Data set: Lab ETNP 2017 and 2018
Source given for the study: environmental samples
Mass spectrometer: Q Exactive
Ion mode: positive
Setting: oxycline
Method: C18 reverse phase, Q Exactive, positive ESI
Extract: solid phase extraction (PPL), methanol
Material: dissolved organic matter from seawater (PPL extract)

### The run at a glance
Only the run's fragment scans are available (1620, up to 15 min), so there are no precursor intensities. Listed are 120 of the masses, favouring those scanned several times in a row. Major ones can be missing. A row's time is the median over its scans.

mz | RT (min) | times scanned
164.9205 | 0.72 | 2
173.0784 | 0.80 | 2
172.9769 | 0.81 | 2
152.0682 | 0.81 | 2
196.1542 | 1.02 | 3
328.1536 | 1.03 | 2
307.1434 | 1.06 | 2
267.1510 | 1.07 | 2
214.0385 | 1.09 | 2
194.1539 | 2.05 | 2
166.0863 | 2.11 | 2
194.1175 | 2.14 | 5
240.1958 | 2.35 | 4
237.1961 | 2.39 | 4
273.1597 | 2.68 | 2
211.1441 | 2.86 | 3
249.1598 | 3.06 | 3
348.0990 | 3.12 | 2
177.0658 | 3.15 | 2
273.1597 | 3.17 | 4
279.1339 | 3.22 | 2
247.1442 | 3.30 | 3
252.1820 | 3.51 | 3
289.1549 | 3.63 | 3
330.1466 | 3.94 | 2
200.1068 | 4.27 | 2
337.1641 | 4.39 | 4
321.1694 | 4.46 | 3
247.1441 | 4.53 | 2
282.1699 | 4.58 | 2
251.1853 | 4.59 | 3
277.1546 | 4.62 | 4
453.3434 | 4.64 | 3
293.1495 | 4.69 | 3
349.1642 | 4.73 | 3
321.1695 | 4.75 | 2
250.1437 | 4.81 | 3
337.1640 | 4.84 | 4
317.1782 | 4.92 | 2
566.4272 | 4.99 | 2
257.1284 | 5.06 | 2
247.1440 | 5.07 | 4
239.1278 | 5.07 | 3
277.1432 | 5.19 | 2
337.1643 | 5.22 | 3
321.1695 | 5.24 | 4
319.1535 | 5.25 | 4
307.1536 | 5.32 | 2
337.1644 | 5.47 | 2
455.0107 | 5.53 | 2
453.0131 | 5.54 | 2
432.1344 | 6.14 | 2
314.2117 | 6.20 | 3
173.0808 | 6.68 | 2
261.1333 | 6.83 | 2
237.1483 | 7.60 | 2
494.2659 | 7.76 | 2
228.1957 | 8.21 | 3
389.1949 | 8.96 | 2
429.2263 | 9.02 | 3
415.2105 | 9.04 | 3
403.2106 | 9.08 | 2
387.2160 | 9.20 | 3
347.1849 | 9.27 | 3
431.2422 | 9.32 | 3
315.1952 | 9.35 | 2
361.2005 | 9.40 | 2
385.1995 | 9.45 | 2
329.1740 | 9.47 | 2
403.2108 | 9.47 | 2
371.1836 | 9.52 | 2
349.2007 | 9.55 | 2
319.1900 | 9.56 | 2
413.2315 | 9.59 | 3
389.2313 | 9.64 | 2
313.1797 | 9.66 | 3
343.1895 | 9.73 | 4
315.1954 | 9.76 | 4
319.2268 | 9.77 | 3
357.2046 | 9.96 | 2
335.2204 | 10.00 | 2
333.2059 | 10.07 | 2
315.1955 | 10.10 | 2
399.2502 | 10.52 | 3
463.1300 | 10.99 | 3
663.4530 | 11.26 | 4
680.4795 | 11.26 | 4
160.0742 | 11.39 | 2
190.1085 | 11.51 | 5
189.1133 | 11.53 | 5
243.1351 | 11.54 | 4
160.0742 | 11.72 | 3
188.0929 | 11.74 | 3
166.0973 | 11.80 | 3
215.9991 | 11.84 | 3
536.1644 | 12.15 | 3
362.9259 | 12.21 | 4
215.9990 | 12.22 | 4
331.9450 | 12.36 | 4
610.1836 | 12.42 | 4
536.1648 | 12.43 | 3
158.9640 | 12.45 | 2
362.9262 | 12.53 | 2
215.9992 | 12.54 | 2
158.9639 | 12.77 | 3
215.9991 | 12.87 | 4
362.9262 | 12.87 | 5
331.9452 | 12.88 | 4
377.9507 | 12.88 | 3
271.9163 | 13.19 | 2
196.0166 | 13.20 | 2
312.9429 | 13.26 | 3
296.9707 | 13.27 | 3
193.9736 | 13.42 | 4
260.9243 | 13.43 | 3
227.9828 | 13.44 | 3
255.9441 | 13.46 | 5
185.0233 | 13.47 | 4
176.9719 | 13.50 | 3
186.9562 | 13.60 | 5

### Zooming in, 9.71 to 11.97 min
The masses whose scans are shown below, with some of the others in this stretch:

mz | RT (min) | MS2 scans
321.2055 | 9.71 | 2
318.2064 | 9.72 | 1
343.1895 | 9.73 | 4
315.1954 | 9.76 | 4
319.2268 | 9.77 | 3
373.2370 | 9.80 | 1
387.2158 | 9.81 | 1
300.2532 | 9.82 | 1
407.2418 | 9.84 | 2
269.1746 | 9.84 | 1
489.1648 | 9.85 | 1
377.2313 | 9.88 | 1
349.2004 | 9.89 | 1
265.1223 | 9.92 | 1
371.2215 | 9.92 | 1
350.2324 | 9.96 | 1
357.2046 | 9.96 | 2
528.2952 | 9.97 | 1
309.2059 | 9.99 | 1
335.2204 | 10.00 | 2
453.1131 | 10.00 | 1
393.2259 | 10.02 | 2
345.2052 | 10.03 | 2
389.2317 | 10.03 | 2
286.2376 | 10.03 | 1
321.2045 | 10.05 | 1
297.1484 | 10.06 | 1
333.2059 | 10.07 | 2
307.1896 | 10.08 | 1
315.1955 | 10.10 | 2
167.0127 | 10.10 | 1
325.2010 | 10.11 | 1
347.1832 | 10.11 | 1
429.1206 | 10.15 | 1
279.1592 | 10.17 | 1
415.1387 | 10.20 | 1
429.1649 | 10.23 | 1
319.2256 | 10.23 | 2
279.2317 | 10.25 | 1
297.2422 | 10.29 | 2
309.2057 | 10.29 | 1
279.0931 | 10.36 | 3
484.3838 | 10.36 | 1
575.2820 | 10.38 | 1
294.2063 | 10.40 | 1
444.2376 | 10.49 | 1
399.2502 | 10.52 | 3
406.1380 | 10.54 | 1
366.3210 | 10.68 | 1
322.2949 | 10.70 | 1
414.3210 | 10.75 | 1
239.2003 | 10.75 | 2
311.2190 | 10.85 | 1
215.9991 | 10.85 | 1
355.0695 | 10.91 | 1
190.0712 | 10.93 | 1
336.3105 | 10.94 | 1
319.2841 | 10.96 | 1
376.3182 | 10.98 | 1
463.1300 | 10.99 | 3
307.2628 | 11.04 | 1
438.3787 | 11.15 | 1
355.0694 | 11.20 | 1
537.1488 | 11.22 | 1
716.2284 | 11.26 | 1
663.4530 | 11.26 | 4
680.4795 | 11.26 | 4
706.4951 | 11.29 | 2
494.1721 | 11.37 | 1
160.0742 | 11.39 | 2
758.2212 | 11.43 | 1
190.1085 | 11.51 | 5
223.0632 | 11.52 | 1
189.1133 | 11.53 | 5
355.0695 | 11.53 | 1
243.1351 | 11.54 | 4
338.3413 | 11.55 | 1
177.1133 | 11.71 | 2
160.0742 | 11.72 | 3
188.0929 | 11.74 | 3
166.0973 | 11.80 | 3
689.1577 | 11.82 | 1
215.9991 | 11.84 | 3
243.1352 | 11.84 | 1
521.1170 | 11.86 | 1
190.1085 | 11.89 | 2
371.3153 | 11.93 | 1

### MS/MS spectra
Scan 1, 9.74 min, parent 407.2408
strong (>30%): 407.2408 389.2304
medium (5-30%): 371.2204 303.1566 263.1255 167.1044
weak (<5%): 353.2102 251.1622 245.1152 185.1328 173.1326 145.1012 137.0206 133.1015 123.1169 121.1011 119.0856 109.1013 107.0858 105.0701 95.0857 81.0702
C21H36NaO6+; most likely C21H36O6 as [M+Na]+. No structure assigned.
Peaks:
m/z 137.0206 C5H6NaO3+
m/z 167.1044 C8H16NaO2+
m/z 263.1255 C13H20NaO4+ (C8H16O2 lost)
m/z 303.1566 C16H24NaO4+ (C5H12O2 lost)
m/z 389.2304 C21H34NaO5+ (H2O lost)
m/z 407.2408 C21H36NaO6+ (precursor)

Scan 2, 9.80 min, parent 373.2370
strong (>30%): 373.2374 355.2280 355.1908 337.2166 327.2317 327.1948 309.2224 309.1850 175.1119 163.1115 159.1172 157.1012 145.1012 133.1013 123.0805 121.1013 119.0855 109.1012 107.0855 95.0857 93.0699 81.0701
Ion formula C23H33O4+; adduct and structure open.
Peaks:
m/z 81.0701 C6H9+
m/z 93.0699 C7H9+
m/z 95.0857 C7H11+
m/z 107.0855 C8H11+
m/z 109.1012 C8H13+
m/z 119.0855 C9H11+
m/z 121.1013 C9H13+
m/z 123.0805 C8H11O+
m/z 133.1013 C10H13+
m/z 145.1012 C11H13+
m/z 157.1012 C12H13+
m/z 159.1172 C12H15+
m/z 163.1115 C11H15O+
m/z 175.1119 C12H15O+ (C11H18O3 lost)
m/z 309.1850 C21H25O2+
m/z 309.2224 C22H29O+ (CH2O2 + H2O lost)
m/z 327.1948 C21H27O3+ (C2H6O lost)
m/z 327.2317 C22H31O2+ (CH2O2 lost)
m/z 337.2166 C23H29O2+ (2 H2O lost)
m/z 355.2280 C23H31O3+ (H2O lost)
m/z 373.2374 C23H33O4+ (precursor)

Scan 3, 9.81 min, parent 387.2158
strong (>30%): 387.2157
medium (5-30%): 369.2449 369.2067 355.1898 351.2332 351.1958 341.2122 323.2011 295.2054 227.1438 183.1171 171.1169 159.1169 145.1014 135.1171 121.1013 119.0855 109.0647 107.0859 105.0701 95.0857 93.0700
Ion formula C23H31O5+; adduct and structure open.
Peaks:
m/z 93.0700 C7H9+
m/z 95.0857 C7H11+
m/z 105.0701 C8H9+
m/z 107.0859 C8H11+
m/z 109.0647 C7H9O+
m/z 119.0855 C9H11+
m/z 121.1013 C9H13+
m/z 135.1171 C10H15+
m/z 145.1014 C11H13+
m/z 159.1169 C12H15+
m/z 171.1169 C13H15+
m/z 183.1171 C14H15+
m/z 227.1438 C16H19O+ (C7H12O4 lost)
m/z 295.2054 C21H27O+ (C2H4O4 lost)
m/z 323.2011 C22H27O2+ (CH2O2 + H2O lost)
m/z 341.2122 C22H29O3+ (CH2O2 lost)
m/z 351.1958 C23H27O3+ (2 H2O lost)
m/z 355.1898 C22H27O4+ (CH4O lost)
m/z 369.2067 C23H29O4+ (H2O lost)
m/z 387.2157 C23H31O5+ (precursor)

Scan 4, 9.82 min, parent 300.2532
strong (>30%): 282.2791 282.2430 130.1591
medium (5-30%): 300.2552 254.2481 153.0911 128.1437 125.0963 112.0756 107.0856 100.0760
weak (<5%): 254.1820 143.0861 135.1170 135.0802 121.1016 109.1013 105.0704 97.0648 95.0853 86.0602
C17H34NO3+; most likely C17H33NO3 as [M+H]+. No structure assigned. Likely class: Fatty Acyls.
Candidates for C17H33NO3 [M+H]+, with the chance of each:
30% 9-(octylamino)-9-oxononanoic acid, CCCCCCCCNC(=O)CCCCCCCC(=O)O
9% CCCCN(CCCC)C(=O)CCCCCCCC(=O)O (in silico)
61% something else
Peaks:
m/z 100.0760 C5H10NO+
m/z 107.0856 C8H11+
m/z 112.0756 C6H10NO+ (C11H24O2 lost)
m/z 125.0963 C8H13O+ (C9H21NO2 lost)
m/z 128.1437 C8H18N+ (C9H16O3 lost)
m/z 130.1591 C8H20N+ (C9H14O3 lost)
m/z 153.0911 C9H13O2+
m/z 254.2481 C16H32NO+ (CH2O2 lost)
m/z 282.2430 C17H32NO2+ (H2O lost)
m/z 300.2552 C17H34NO3+ (precursor)

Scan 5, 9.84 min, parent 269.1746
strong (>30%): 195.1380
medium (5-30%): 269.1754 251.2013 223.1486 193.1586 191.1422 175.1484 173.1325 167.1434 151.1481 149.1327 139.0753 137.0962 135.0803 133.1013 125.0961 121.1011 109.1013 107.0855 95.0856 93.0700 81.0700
C15H25O4+; most likely C15H24O4 as [M+H]+. No structure assigned.
Peaks:
m/z 81.0700 C6H9+ (C9H16O4 lost)
m/z 93.0700 C7H9+ (C8H16O4 lost)
m/z 95.0856 C7H11+ (C8H14O4 lost)
m/z 107.0855 C8H11+ (C7H14O4 lost)
m/z 109.1013 C8H13+ (C7H12O4 lost)
m/z 121.1011 C9H13+ (C6H12O4 lost)
m/z 125.0961 C8H13O+ (C7H12O3 lost)
m/z 133.1013 C10H13+ (C5H12O4 lost)
m/z 135.0803 C9H11O+ (C6H14O3 lost)
m/z 137.0962 C9H13O+ (C6H12O3 lost)
m/z 139.0753 C8H11O2+ (C7H14O2 lost)
m/z 149.1327 C11H17+ (C4H8O4 lost)
m/z 151.1481 C11H19+ (C4H6O4 lost)
m/z 167.1434 C11H19O+ (C4H6O3 lost)
m/z 173.1325 C13H17+
m/z 175.1484 C13H19+ (C2H6O4 lost)
m/z 191.1422 C13H19O+ (C2H6O3 lost)
m/z 193.1586 C13H21O+ (C2H4O3 lost)
m/z 195.1380 C12H19O2+ (C3H6O2 lost)
m/z 269.1754 C15H25O4+ (precursor)

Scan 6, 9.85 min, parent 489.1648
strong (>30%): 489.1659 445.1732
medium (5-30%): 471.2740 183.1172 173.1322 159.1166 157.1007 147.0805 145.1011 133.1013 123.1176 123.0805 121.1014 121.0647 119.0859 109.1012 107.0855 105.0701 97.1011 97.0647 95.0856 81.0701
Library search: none. No confident formula. Fragments with one fitting formula: 173.1322 C13H17+, 159.1166 C12H15+, 157.1007 C12H13+, 145.1011 C11H13+, 133.1013 C10H13+, 123.0805 C8H11O+, 121.1014 C9H13+, 121.0647 C8H9O+, 119.0859 C9H11+, 109.1012 C8H13+, 107.0855 C8H11+, 105.0701 C8H9+, 97.1011 C7H13+, 97.0647 C6H9O+, 95.0856 C7H11+, 81.0701 C6H9+.

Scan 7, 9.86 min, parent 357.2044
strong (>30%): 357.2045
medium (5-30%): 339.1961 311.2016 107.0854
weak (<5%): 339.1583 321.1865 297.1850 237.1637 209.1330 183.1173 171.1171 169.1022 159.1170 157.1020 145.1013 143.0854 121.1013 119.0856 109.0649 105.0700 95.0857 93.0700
Best ion formula, uncertain: C22H29O4+. A better scan would help confirm this.
Peaks:
m/z 93.0700 C7H9+
m/z 95.0857 C7H11+
m/z 105.0700 C8H9+
m/z 107.0854 C8H11+
m/z 109.0649 C7H9O+
m/z 119.0856 C9H11+
m/z 121.1013 C9H13+
m/z 143.0854 C11H11+
m/z 145.1013 C11H13+
m/z 157.1020 C12H13+
m/z 159.1170 C12H15+ (C10H14O4 lost)
m/z 171.1171 C13H15+ (C9H14O4 lost)
m/z 183.1173 C14H15+ (C8H14O4 lost)
m/z 209.1330 C16H17+ (C6H12O4 lost)
m/z 237.1637 C18H21+ (C4H8O4 lost)
m/z 297.1850 C20H25O2+ (C2H4O2 lost)
m/z 311.2016 C21H27O2+ (CH2O2 lost)
m/z 339.1961 C22H27O3+ (H2O lost)
m/z 357.2045 C22H29O4+ (precursor)

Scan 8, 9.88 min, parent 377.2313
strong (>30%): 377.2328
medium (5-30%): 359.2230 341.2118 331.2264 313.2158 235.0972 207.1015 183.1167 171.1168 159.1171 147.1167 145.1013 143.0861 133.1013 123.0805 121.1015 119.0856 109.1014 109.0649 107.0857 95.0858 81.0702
Ion formula C22H33O5+; adduct and structure open.
Peaks:
m/z 81.0702 C6H9+
m/z 95.0858 C7H11+
m/z 107.0857 C8H11+
m/z 109.0649 C7H9O+
m/z 109.1014 C8H13+
m/z 119.0856 C9H11+
m/z 121.1015 C9H13+
m/z 123.0805 C8H11O+
m/z 133.1013 C10H13+
m/z 143.0861 C11H11+
m/z 145.1013 C11H13+
m/z 147.1167 C11H15+
m/z 159.1171 C12H15+
m/z 171.1168 C13H15+
m/z 183.1167 C14H15+ (C8H18O5 lost)
m/z 207.1015 C12H15O3+ (C10H18O2 lost)
m/z 235.0972 C13H15O4+ (C9H18O lost)
m/z 313.2158 C21H29O2+ (CH2O2 + H2O lost)
m/z 331.2264 C21H31O3+ (CH2O2 lost)
m/z 341.2118 C22H29O3+ (2 H2O lost)
m/z 359.2230 C22H31O4+ (H2O lost)
m/z 377.2328 C22H33O5+ (precursor)

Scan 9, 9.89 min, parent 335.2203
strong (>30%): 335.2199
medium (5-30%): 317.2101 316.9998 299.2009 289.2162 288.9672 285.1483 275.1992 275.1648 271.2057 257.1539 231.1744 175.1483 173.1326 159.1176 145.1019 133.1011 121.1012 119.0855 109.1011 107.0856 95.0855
Best ion formula, uncertain: C20H31O4+. A better scan would help confirm this.
Peaks:
m/z 95.0855 C7H11+
m/z 107.0856 C8H11+
m/z 109.1011 C8H13+
m/z 119.0855 C9H11+
m/z 121.1012 C9H13+
m/z 133.1011 C10H13+
m/z 145.1019 C11H13+ (C9H18O4 lost)
m/z 159.1176 C12H15+ (C8H16O4 lost)
m/z 173.1326 C13H17+ (C7H14O4 lost)
m/z 175.1483 C13H19+ (C7H12O4 lost)
m/z 231.1744 C16H23O+ (C4H8O3 lost)
m/z 257.1539 C17H21O2+
m/z 271.2057 C19H27O+ (CH2O2 + H2O lost)
m/z 275.1648 C17H23O3+ (C3H8O lost)
m/z 289.2162 C19H29O2+ (CH2O2 lost)
m/z 299.2009 C20H27O2+ (2 H2O lost)
m/z 317.2101 C20H29O3+ (H2O lost)
m/z 335.2199 C20H31O4+ (precursor)

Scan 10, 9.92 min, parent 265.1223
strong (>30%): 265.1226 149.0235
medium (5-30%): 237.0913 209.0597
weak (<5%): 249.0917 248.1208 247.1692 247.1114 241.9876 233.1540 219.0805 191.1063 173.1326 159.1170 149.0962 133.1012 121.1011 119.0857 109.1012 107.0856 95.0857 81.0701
C18H17O2+; most likely C18H16O2 as [M+H]+. No structure assigned.

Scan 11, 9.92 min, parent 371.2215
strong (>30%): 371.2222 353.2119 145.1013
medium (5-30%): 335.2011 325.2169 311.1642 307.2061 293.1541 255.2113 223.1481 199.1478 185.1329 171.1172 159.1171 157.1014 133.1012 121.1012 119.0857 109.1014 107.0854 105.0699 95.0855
Ion formula C23H31O4+; adduct and structure open.
Peaks:
m/z 95.0855 C7H11+
m/z 105.0699 C8H9+
m/z 107.0854 C8H11+
m/z 109.1014 C8H13+
m/z 119.0857 C9H11+
m/z 121.1012 C9H13+
m/z 133.1012 C10H13+
m/z 145.1013 C11H13+
m/z 157.1014 C12H13+
m/z 159.1171 C12H15+
m/z 171.1172 C13H15+
m/z 185.1329 C14H17+ (C9H14O4 lost)
m/z 199.1478 C15H19+ (C8H12O4 lost)
m/z 223.1481 C17H19+ (C6H12O4 lost)
m/z 255.2113 C19H27+ (C4H4O4 lost)
m/z 293.1541 C20H21O2+
m/z 307.2061 C22H27O+ (CH2O2 + H2O lost)
m/z 311.1642 C20H23O3+ (C3H8O lost)
m/z 325.2169 C22H29O2+ (CH2O2 lost)
m/z 335.2011 C23H27O2+ (2 H2O lost)
m/z 353.2119 C23H29O3+ (H2O lost)
m/z 371.2222 C23H31O4+ (precursor)

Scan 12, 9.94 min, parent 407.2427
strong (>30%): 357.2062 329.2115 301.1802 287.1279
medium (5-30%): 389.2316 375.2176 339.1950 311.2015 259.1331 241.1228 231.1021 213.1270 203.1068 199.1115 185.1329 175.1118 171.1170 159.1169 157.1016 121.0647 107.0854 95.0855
C23H35O6+; most likely C23H34O6 as [M+H]+. No structure assigned.
Peaks:
m/z 95.0855 C7H11+
m/z 107.0854 C8H11+
m/z 121.0647 C8H9O+
m/z 157.1016 C12H13+
m/z 159.1169 C12H15+
m/z 171.1170 C13H15+
m/z 175.1118 C12H15O+
m/z 185.1329 C14H17+
m/z 199.1115 C14H15O+
m/z 203.1068 C13H15O2+
m/z 213.1270 C15H17O+ (C8H18O5 lost)
m/z 231.1021 C14H15O3+ (C9H20O3 lost)
m/z 259.1331 C16H19O3+ (C7H16O3 lost)
m/z 301.1802 C19H25O3+ (C4H10O3 lost)
m/z 311.2015 C21H27O2+
m/z 329.2115 C21H29O3+ (C2H6O3 lost)
m/z 339.1950 C22H27O3+
m/z 357.2062 C22H29O4+
m/z 375.2176 C22H31O5+ (CH4O lost)
m/z 389.2316 C23H33O5+ (H2O lost)

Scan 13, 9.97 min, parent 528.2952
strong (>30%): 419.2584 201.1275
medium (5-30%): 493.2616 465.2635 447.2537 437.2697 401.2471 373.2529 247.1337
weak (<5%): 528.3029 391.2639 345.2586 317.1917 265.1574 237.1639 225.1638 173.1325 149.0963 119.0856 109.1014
Best ion formula, uncertain: C30H42NO7+.
Peaks:
m/z 109.1014 C8H13+
m/z 173.1325 C13H17+
m/z 201.1275 C14H17O+
m/z 247.1337 C15H19O3+
m/z 373.2529 C27H33O+ (C3H9NO6 lost)
m/z 401.2471 C28H33O2+
m/z 419.2584 C28H35O3+ (C2H7NO4 lost)
m/z 437.2697 C28H37O4+ (C2H5NO3 lost)
m/z 447.2537 C29H35O4+
m/z 465.2635 C29H37O5+ (CH5NO2 lost)

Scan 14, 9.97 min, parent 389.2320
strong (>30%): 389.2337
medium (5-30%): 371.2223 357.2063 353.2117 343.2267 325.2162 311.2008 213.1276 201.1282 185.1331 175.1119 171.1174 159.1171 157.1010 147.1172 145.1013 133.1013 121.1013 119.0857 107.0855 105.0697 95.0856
Ion formula C23H33O5+; adduct and structure open.
Peaks:
m/z 95.0856 C7H11+
m/z 105.0697 C8H9+
m/z 107.0855 C8H11+
m/z 119.0857 C9H11+
m/z 121.1013 C9H13+
m/z 133.1013 C10H13+
m/z 145.1013 C11H13+
m/z 147.1172 C11H15+
m/z 157.1010 C12H13+
m/z 159.1171 C12H15+
m/z 171.1174 C13H15+
m/z 175.1119 C12H15O+
m/z 185.1331 C14H17+
m/z 201.1282 C14H17O+ (C9H16O4 lost)
m/z 213.1276 C15H17O+ (C8H16O4 lost)
m/z 311.2008 C21H27O2+ (C2H6O3 lost)
m/z 325.2162 C22H29O2+ (CH2O2 + H2O lost)
m/z 343.2267 C22H31O3+ (CH2O2 lost)
m/z 353.2117 C23H29O3+ (2 H2O lost)
m/z 357.2063 C22H29O4+ (CH4O lost)
m/z 371.2223 C23H31O4+ (H2O lost)
m/z 389.2337 C23H33O5+ (precursor)

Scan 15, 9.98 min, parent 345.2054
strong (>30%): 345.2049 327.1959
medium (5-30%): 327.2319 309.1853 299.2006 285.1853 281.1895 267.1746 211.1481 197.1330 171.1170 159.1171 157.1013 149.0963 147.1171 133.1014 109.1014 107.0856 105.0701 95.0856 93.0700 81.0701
Ion formula C21H29O4+; adduct and structure open.
Peaks:
m/z 81.0701 C6H9+
m/z 93.0700 C7H9+
m/z 95.0856 C7H11+
m/z 105.0701 C8H9+
m/z 107.0856 C8H11+
m/z 109.1014 C8H13+
m/z 133.1014 C10H13+
m/z 147.1171 C11H15+ (C10H14O4 lost)
m/z 149.0963 C10H13O+ (C11H16O3 lost)
m/z 157.1013 C12H13+ (C9H16O4 lost)
m/z 159.1171 C12H15+ (C9H14O4 lost)
m/z 171.1170 C13H15+ (C8H14O4 lost)
m/z 197.1330 C15H17+ (C6H12O4 lost)
m/z 211.1481 C16H19+ (C5H10O4 lost)
m/z 267.1746 C19H23O+ (C2H6O3 lost)
m/z 281.1895 C20H25O+ (CH2O2 + H2O lost)
m/z 285.1853 C19H25O2+ (C2H4O2 lost)
m/z 299.2006 C20H27O2+ (CH2O2 lost)
m/z 309.1853 C21H25O2+ (2 H2O lost)
m/z 327.1959 C21H27O3+ (H2O lost)
m/z 345.2049 C21H29O4+ (precursor)

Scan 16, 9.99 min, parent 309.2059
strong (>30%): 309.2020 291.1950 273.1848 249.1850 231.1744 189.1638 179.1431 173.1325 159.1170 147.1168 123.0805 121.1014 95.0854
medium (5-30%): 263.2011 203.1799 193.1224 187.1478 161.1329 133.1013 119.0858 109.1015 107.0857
Ion formula C18H29O4+; adduct and structure open.
Peaks:
m/z 95.0854 C7H11+
m/z 107.0857 C8H11+
m/z 109.1015 C8H13+
m/z 119.0858 C9H11+ (C9H18O4 lost)
m/z 121.1014 C9H13+ (C9H16O4 lost)
m/z 123.0805 C8H11O+ (C10H18O3 lost)
m/z 133.1013 C10H13+ (C8H16O4 lost)
m/z 147.1168 C11H15+ (C7H14O4 lost)
m/z 159.1170 C12H15+ (C6H14O4 lost)
m/z 161.1329 C12H17+ (C6H12O4 lost)
m/z 173.1325 C13H17+ (C5H12O4 lost)
m/z 179.1431 C12H19O+ (C6H10O3 lost)
m/z 187.1478 C14H19+ (C4H10O4 lost)
m/z 189.1638 C14H21+ (C4H8O4 lost)
m/z 193.1224 C12H17O2+ (C6H12O2 lost)
m/z 203.1799 C15H23+ (C3H6O4 lost)
m/z 231.1744 C16H23O+ (C2H6O3 lost)
m/z 249.1850 C16H25O2+ (C2H4O2 lost)
m/z 263.2011 C17H27O2+ (CH2O2 lost)
m/z 273.1848 C18H25O2+ (2 H2O lost)
m/z 291.1950 C18H27O3+ (H2O lost)

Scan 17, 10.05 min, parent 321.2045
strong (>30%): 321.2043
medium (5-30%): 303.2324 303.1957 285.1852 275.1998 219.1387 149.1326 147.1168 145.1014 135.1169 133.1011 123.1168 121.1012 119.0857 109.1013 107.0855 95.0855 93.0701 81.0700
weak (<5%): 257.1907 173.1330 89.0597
Best ion formula, uncertain: C19H29O4+. A better scan would help confirm this.
Peaks:
m/z 81.0700 C6H9+
m/z 93.0701 C7H9+
m/z 95.0855 C7H11+
m/z 107.0855 C8H11+
m/z 109.1013 C8H13+
m/z 119.0857 C9H11+
m/z 121.1012 C9H13+
m/z 123.1168 C9H15+ (C10H14O4 lost)
m/z 133.1011 C10H13+ (C9H16O4 lost)
m/z 135.1169 C10H15+ (C9H14O4 lost)
m/z 145.1014 C11H13+ (C8H16O4 lost)
m/z 147.1168 C11H15+ (C8H14O4 lost)
m/z 149.1326 C11H17+ (C8H12O4 lost)
m/z 173.1330 C13H17+ (C6H12O4 lost)
m/z 219.1387 C14H19O2+ (C5H10O2 lost)
m/z 257.1907 C18H25O+ (CH2O2 + H2O lost)
m/z 275.1998 C18H27O2+ (CH2O2 lost)
m/z 285.1852 C19H25O2+ (2 H2O lost)
m/z 303.1957 C19H27O3+ (H2O lost)
m/z 321.2043 C19H29O4+ (precursor)

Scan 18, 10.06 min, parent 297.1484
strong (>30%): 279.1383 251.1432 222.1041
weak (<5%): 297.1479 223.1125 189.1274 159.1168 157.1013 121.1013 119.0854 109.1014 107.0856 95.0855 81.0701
Ion formula C19H21O3+; adduct and structure open.
Peaks:
m/z 222.1041 C16H14O+•
m/z 223.1125 C16H15O+ (C3H6O2 lost)
m/z 251.1432 C18H19O+ (CH2O2 lost)
m/z 279.1383 C19H19O2+ (H2O lost)
m/z 297.1479 C19H21O3+ (precursor)

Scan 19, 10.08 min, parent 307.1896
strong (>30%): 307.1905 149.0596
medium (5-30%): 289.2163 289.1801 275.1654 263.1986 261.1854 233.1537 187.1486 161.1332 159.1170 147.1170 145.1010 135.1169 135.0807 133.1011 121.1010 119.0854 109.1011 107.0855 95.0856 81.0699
Best ion formula, uncertain: C18H27O4+.
Peaks:
m/z 81.0699 C6H9+
m/z 95.0856 C7H11+
m/z 107.0855 C8H11+
m/z 109.1011 C8H13+ (C10H14O4 lost)
m/z 119.0854 C9H11+ (C9H16O4 lost)
m/z 121.1010 C9H13+ (C9H14O4 lost)
m/z 133.1011 C10H13+ (C8H14O4 lost)
m/z 135.0807 C9H11O+ (C9H16O3 lost)
m/z 135.1169 C10H15+ (C8H12O4 lost)
m/z 145.1010 C11H13+ (C7H14O4 lost)
m/z 147.1170 C11H15+ (C7H12O4 lost)
m/z 149.0596 C9H9O2+ (C9H18O2 lost)
m/z 159.1170 C12H15+ (C6H12O4 lost)
m/z 161.1332 C12H17+ (C6H10O4 lost)
m/z 187.1486 C14H19+ (C4H8O4 lost)
m/z 233.1537 C15H21O2+ (C3H6O2 lost)
m/z 261.1854 C17H25O2+ (CH2O2 lost)
m/z 289.1801 C18H25O3+ (H2O lost)
m/z 307.1905 C18H27O4+ (precursor)

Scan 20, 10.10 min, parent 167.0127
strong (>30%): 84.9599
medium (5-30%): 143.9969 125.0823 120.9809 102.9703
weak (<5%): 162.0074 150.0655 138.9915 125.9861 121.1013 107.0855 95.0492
Reads as inorganic or metal-containing ion.

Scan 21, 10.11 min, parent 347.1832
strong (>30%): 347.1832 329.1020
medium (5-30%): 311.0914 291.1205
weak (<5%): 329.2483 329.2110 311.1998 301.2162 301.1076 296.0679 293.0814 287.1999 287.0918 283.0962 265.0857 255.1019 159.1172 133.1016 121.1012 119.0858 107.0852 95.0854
Best ion formula, uncertain: C18H28NaO5+. A better scan would help confirm this.

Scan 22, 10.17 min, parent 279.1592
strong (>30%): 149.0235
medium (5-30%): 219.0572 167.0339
[M+H]+ of C16H22O4; probably Dibutyl phthalate, CCCCOC(=O)c1ccccc1C(=O)OCCCC or a near isomer.
Peaks:
m/z 149.0235 C8H5O3+ (C8H18O lost)
m/z 167.0339 C8H7O4+ (C8H16 lost)

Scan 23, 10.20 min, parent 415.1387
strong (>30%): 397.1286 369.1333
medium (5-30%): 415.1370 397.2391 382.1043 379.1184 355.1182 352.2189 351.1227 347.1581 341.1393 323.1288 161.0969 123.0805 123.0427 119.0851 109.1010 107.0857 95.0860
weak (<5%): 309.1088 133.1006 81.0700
C22H23O8+; most likely C22H22O8 as [M+H]+. No structure assigned.
Peaks:
m/z 81.0700 C6H9+
m/z 95.0860 C7H11+
m/z 107.0857 C8H11+
m/z 109.1010 C8H13+
m/z 119.0851 C9H11+
m/z 123.0805 C8H11O+
m/z 133.1006 C10H13+
m/z 161.0969 C11H13O+
m/z 323.1288 C20H19O4+ (C2H4O4 lost)
m/z 341.1393 C20H21O5+ (C2H2O3 lost)
m/z 351.1227 C21H19O5+ (CH2O2 + H2O lost)
m/z 355.1182 C20H19O6+ (C2H4O2 lost)
m/z 369.1333 C21H21O6+ (CH2O2 lost)
m/z 379.1184 C22H19O6+ (2 H2O lost)
m/z 397.1286 C22H21O7+ (H2O lost)
m/z 415.1370 C22H23O8+ (precursor)

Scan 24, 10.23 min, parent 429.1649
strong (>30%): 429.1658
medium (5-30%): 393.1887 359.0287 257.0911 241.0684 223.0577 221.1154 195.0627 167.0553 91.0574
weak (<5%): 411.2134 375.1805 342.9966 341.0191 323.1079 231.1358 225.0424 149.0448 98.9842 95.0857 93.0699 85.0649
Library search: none. No confident formula. Neutral losses: HCl to 393.1887. Fragments with one fitting formula: 149.0448 C5H9O5+, 95.0857 C7H11+, 93.0699 C7H9+, 85.0649 C5H9O+.

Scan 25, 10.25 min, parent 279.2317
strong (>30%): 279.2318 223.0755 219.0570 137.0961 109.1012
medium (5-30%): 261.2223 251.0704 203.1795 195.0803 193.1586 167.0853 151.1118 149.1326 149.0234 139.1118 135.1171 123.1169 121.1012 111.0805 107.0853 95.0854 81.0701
Ion formula C18H31O2+; adduct and structure open.

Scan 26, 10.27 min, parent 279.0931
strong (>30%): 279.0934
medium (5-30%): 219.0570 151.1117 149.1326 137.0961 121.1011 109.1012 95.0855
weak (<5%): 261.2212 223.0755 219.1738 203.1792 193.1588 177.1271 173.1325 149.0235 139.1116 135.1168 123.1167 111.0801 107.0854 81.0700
Ion formula C18H16OP+; adduct and structure open. A better scan would help confirm this.

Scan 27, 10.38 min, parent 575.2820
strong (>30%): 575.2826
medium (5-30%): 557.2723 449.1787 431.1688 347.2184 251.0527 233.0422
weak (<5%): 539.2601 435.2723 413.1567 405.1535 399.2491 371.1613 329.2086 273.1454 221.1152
C29H44NaO10+; most likely C29H44O10 as [M+Na]+. No structure assigned.
Peaks:
m/z 221.1152 C11H18NaO3+
m/z 233.0422 C10H10NaO5+
m/z 251.0527 C10H12NaO6+
m/z 273.1454 C15H22NaO3+
m/z 329.2086 C19H30NaO3+
m/z 347.2184 C19H32NaO4+
m/z 399.2491 C23H36NaO4+ (C6H8O6 lost)
m/z 413.1567 C21H26NaO7+ (C8H18O3 lost)
m/z 431.1688 C21H28NaO8+ (C8H16O2 lost)
m/z 435.2723 C23H40NaO6+ (C6H4O4 lost)
m/z 449.1787 C21H30NaO9+ (C8H14O lost)
m/z 557.2723 C29H42NaO9+ (H2O lost)
m/z 575.2826 C29H44NaO10+ (precursor)

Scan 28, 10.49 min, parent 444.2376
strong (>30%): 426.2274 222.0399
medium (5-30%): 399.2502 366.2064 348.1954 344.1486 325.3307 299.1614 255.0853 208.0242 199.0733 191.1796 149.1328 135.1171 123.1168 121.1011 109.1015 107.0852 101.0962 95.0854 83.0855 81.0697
C25H34NO6+; most likely C25H33NO6 as [M+H]+. No structure assigned.
Peaks:
m/z 81.0697 C6H9+
m/z 83.0855 C6H11+
m/z 95.0854 C7H11+
m/z 101.0962 C6H13O+
m/z 107.0852 C8H11+
m/z 109.1015 C8H13+
m/z 121.1011 C9H13+
m/z 123.1168 C9H15+
m/z 135.1171 C10H15+
m/z 149.1328 C11H17+
m/z 191.1796 C14H23+
m/z 208.0242 C9H6NO5+
m/z 222.0399 C10H8NO5+
m/z 255.0853 C12H15O6+ (C13H19N lost)
m/z 344.1486 C19H22NO5+ (C6H12O lost)
m/z 348.1954 C23H26NO2+
m/z 366.2064 C23H28NO3+ (C2H6O3 lost)
m/z 426.2274 C25H32NO5+ (H2O lost)

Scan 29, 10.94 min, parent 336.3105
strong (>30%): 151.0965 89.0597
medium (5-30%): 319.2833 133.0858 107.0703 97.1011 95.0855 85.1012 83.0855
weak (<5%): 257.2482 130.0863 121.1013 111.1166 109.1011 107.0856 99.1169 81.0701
[M+NH4]+ of C18H38O4; probably Triethylene Glycol Monododecyl Ether, CCCCCCCCCCCCOCCOCCOCCO or a near isomer. Likely class: Organooxygen compounds.
Peaks:
m/z 81.0701 C6H9+
m/z 83.0855 C6H11+
m/z 85.1012 C6H13+
m/z 95.0855 C7H11+
m/z 97.1011 C7H13+
m/z 107.0703 C4H11O3+
m/z 109.1011 C8H13+
m/z 151.0965 C6H15O4+ (C12H27N lost)
m/z 319.2833 C18H39O4+ (NH3 lost)

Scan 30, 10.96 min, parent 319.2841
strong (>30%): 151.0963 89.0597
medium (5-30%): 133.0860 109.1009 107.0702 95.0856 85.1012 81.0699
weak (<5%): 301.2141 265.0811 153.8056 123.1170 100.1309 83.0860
Elutes with scan 29, and the two masses fit one molecule, C18H38O4, as [M+NH4]+ there and [M+H]+ here. The ion is then C18H39O4+.
Peaks:
m/z 81.0699 C6H9+
m/z 85.1012 C6H13+
m/z 95.0856 C7H11+
m/z 107.0702 C4H11O3+
m/z 109.1009 C8H13+
m/z 123.1170 C9H15+
m/z 151.0963 C6H15O4+ (C12H24 lost)

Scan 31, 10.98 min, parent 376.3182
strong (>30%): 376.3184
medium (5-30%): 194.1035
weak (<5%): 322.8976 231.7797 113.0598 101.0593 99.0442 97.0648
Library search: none. No confident formula. Fragments with one fitting formula: 113.0598 C6H9O2+, 101.0593 C5H9O2+, 99.0442 C5H7O2+, 97.0648 C6H9O+.

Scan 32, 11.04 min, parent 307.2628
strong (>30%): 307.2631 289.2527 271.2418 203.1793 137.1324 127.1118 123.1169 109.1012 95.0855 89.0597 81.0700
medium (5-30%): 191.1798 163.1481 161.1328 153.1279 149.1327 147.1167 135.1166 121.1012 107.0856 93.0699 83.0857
Ion formula C20H35O2+; adduct and structure open.
Peaks:
m/z 81.0700 C6H9+
m/z 83.0857 C6H11+
m/z 93.0699 C7H9+
m/z 95.0855 C7H11+
m/z 107.0856 C8H11+
m/z 109.1012 C8H13+ (C12H22O2 lost)
m/z 121.1012 C9H13+ (C11H22O2 lost)
m/z 123.1169 C9H15+ (C11H20O2 lost)
m/z 127.1118 C8H15O+ (C12H20O lost)
m/z 135.1166 C10H15+ (C10H20O2 lost)
m/z 137.1324 C10H17+ (C10H18O2 lost)
m/z 147.1167 C11H15+ (C9H20O2 lost)
m/z 149.1327 C11H17+ (C9H18O2 lost)
m/z 153.1279 C10H17O+ (C10H18O lost)
m/z 161.1328 C12H17+ (C8H18O2 lost)
m/z 163.1481 C12H19+ (C8H16O2 lost)
m/z 191.1798 C14H23+ (C6H12O2 lost)
m/z 203.1793 C15H23+ (C5H12O2 lost)
m/z 271.2418 C20H31+ (2 H2O lost)
m/z 289.2527 C20H33O+ (H2O lost)
m/z 307.2631 C20H35O2+ (precursor)

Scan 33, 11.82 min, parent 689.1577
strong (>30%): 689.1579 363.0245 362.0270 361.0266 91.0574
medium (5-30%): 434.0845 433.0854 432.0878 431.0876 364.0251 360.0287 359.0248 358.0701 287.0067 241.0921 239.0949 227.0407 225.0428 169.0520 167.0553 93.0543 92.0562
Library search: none. No confident formula. Fragments with one fitting formula: 93.0543 C3H9O3+.

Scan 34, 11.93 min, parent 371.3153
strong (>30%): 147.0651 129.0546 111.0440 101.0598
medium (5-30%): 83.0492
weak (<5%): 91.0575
Tentative: Di(2-ethylhexyl) adipate (C22H42O4, [M+H]+), CCCCC(CC)COC(=O)CCCCC(=O)OCC(CC)CCCC, or a close isomer.
Peaks:
m/z 101.0598 C5H9O2+
m/z 111.0440 C6H7O2+
m/z 129.0546 C6H9O3+
m/z 147.0651 C6H11O4+

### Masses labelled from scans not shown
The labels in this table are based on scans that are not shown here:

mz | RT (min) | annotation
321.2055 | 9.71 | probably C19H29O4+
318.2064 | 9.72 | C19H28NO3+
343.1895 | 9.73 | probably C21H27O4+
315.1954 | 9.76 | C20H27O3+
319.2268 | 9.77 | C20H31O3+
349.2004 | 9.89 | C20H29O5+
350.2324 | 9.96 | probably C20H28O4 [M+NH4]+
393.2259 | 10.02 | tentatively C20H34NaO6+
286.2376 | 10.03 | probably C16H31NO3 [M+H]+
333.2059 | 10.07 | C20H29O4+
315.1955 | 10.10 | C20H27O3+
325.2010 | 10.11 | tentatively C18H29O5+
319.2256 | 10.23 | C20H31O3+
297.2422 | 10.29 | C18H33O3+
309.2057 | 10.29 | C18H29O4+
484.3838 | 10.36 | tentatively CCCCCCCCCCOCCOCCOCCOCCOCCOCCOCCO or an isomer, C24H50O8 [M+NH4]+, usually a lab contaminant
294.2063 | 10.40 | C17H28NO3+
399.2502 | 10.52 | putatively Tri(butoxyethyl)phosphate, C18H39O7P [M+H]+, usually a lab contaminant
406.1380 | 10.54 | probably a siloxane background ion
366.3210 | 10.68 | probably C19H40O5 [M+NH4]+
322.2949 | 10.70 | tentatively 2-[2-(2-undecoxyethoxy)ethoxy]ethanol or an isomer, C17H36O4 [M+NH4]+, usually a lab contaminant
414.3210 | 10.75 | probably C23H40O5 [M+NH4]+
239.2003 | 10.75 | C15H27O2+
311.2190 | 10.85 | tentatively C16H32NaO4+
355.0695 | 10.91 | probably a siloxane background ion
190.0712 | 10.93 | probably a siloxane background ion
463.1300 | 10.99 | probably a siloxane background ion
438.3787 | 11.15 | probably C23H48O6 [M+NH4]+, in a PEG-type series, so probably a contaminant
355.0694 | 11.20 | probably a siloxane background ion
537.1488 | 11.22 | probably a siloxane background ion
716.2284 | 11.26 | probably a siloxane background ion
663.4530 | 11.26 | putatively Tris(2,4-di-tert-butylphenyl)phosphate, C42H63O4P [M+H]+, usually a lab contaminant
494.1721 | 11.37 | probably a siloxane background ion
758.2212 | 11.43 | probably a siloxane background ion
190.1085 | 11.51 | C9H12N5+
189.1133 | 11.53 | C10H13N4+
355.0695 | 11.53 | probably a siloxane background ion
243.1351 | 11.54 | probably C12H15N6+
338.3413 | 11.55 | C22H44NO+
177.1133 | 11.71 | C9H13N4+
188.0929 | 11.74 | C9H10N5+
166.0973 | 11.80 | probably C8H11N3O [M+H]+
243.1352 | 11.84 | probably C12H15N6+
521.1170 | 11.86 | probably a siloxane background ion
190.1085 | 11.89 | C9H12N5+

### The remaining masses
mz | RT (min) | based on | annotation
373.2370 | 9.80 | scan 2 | C23H33O4+
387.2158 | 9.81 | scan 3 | C23H31O5+
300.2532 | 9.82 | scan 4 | probably C17H33NO3 [M+H]+
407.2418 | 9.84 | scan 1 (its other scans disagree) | probably C21H36O6 [M+Na]+
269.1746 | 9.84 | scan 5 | probably C15H24O4 [M+H]+
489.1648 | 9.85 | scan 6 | unknown
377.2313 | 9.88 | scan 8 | C22H33O5+
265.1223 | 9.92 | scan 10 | probably C18H16O2 [M+H]+
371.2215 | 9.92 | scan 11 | C23H31O4+
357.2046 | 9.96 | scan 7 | tentatively C22H29O4+
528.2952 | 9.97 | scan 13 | tentatively C30H42NO7+
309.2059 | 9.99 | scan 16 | C18H29O4+
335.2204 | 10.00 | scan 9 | tentatively C20H31O4+
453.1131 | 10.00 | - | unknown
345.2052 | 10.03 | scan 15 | C21H29O4+
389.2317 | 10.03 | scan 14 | C23H33O5+
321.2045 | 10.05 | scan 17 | tentatively C19H29O4+
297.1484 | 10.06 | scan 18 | C19H21O3+
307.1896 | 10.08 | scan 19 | tentatively C18H27O4+
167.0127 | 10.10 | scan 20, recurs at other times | probably an inorganic or metal-containing ion (perhaps background, or a peak's tail)
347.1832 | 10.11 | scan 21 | tentatively C18H28NaO5+
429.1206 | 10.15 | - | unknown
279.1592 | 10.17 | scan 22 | likely Dibutyl phthalate or an isomer, C16H22O4 [M+H]+, usually a lab contaminant
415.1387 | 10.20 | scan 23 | probably C22H22O8 [M+H]+
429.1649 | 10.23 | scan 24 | unknown
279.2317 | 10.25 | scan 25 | probably C18H31O2+
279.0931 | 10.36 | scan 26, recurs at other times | probably C18H16OP+ (perhaps background, or a peak's tail)
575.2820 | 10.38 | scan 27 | probably C29H44O10 [M+Na]+
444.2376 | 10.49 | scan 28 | probably C25H33NO6 [M+H]+
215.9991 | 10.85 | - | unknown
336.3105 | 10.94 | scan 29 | likely Triethylene Glycol Monododecyl Ether or an isomer, C18H38O4 [M+NH4]+, usually a lab contaminant
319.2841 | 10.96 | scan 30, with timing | probably [M+H]+ of the molecule that gives 336.3105 (likely Triethylene Glycol Monododecyl Ether or an isomer), usually a lab contaminant
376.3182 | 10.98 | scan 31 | unknown
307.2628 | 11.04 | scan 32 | C20H35O2+
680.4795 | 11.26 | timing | probably [M+NH4]+ of the molecule that gives 663.4530 (putatively Tris(2,4-di-tert-butylphenyl)phosphate), usually a lab contaminant
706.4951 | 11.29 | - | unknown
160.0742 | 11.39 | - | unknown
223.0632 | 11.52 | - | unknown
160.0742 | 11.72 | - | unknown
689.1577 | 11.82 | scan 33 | unknown
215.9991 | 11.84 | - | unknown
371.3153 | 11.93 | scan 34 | tentatively Di(2-ethylhexyl) adipate or an isomer, C22H42O4 [M+H]+, usually a lab contaminant

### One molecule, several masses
- At 10.94 min, 2 masses probably come from one molecule, likely Triethylene Glycol Monododecyl Ether or an isomer (C18H38O4), usually a lab contaminant: 336.3105 [M+NH4]+ and 319.2841 [M+H]+.
- At 11.26 min, 2 masses probably come from one molecule, putatively Tris(2,4-di-tert-butylphenyl)phosphate (C42H63O4P), usually a lab contaminant: 663.4530 [M+H]+ and 680.4795 [M+NH4]+.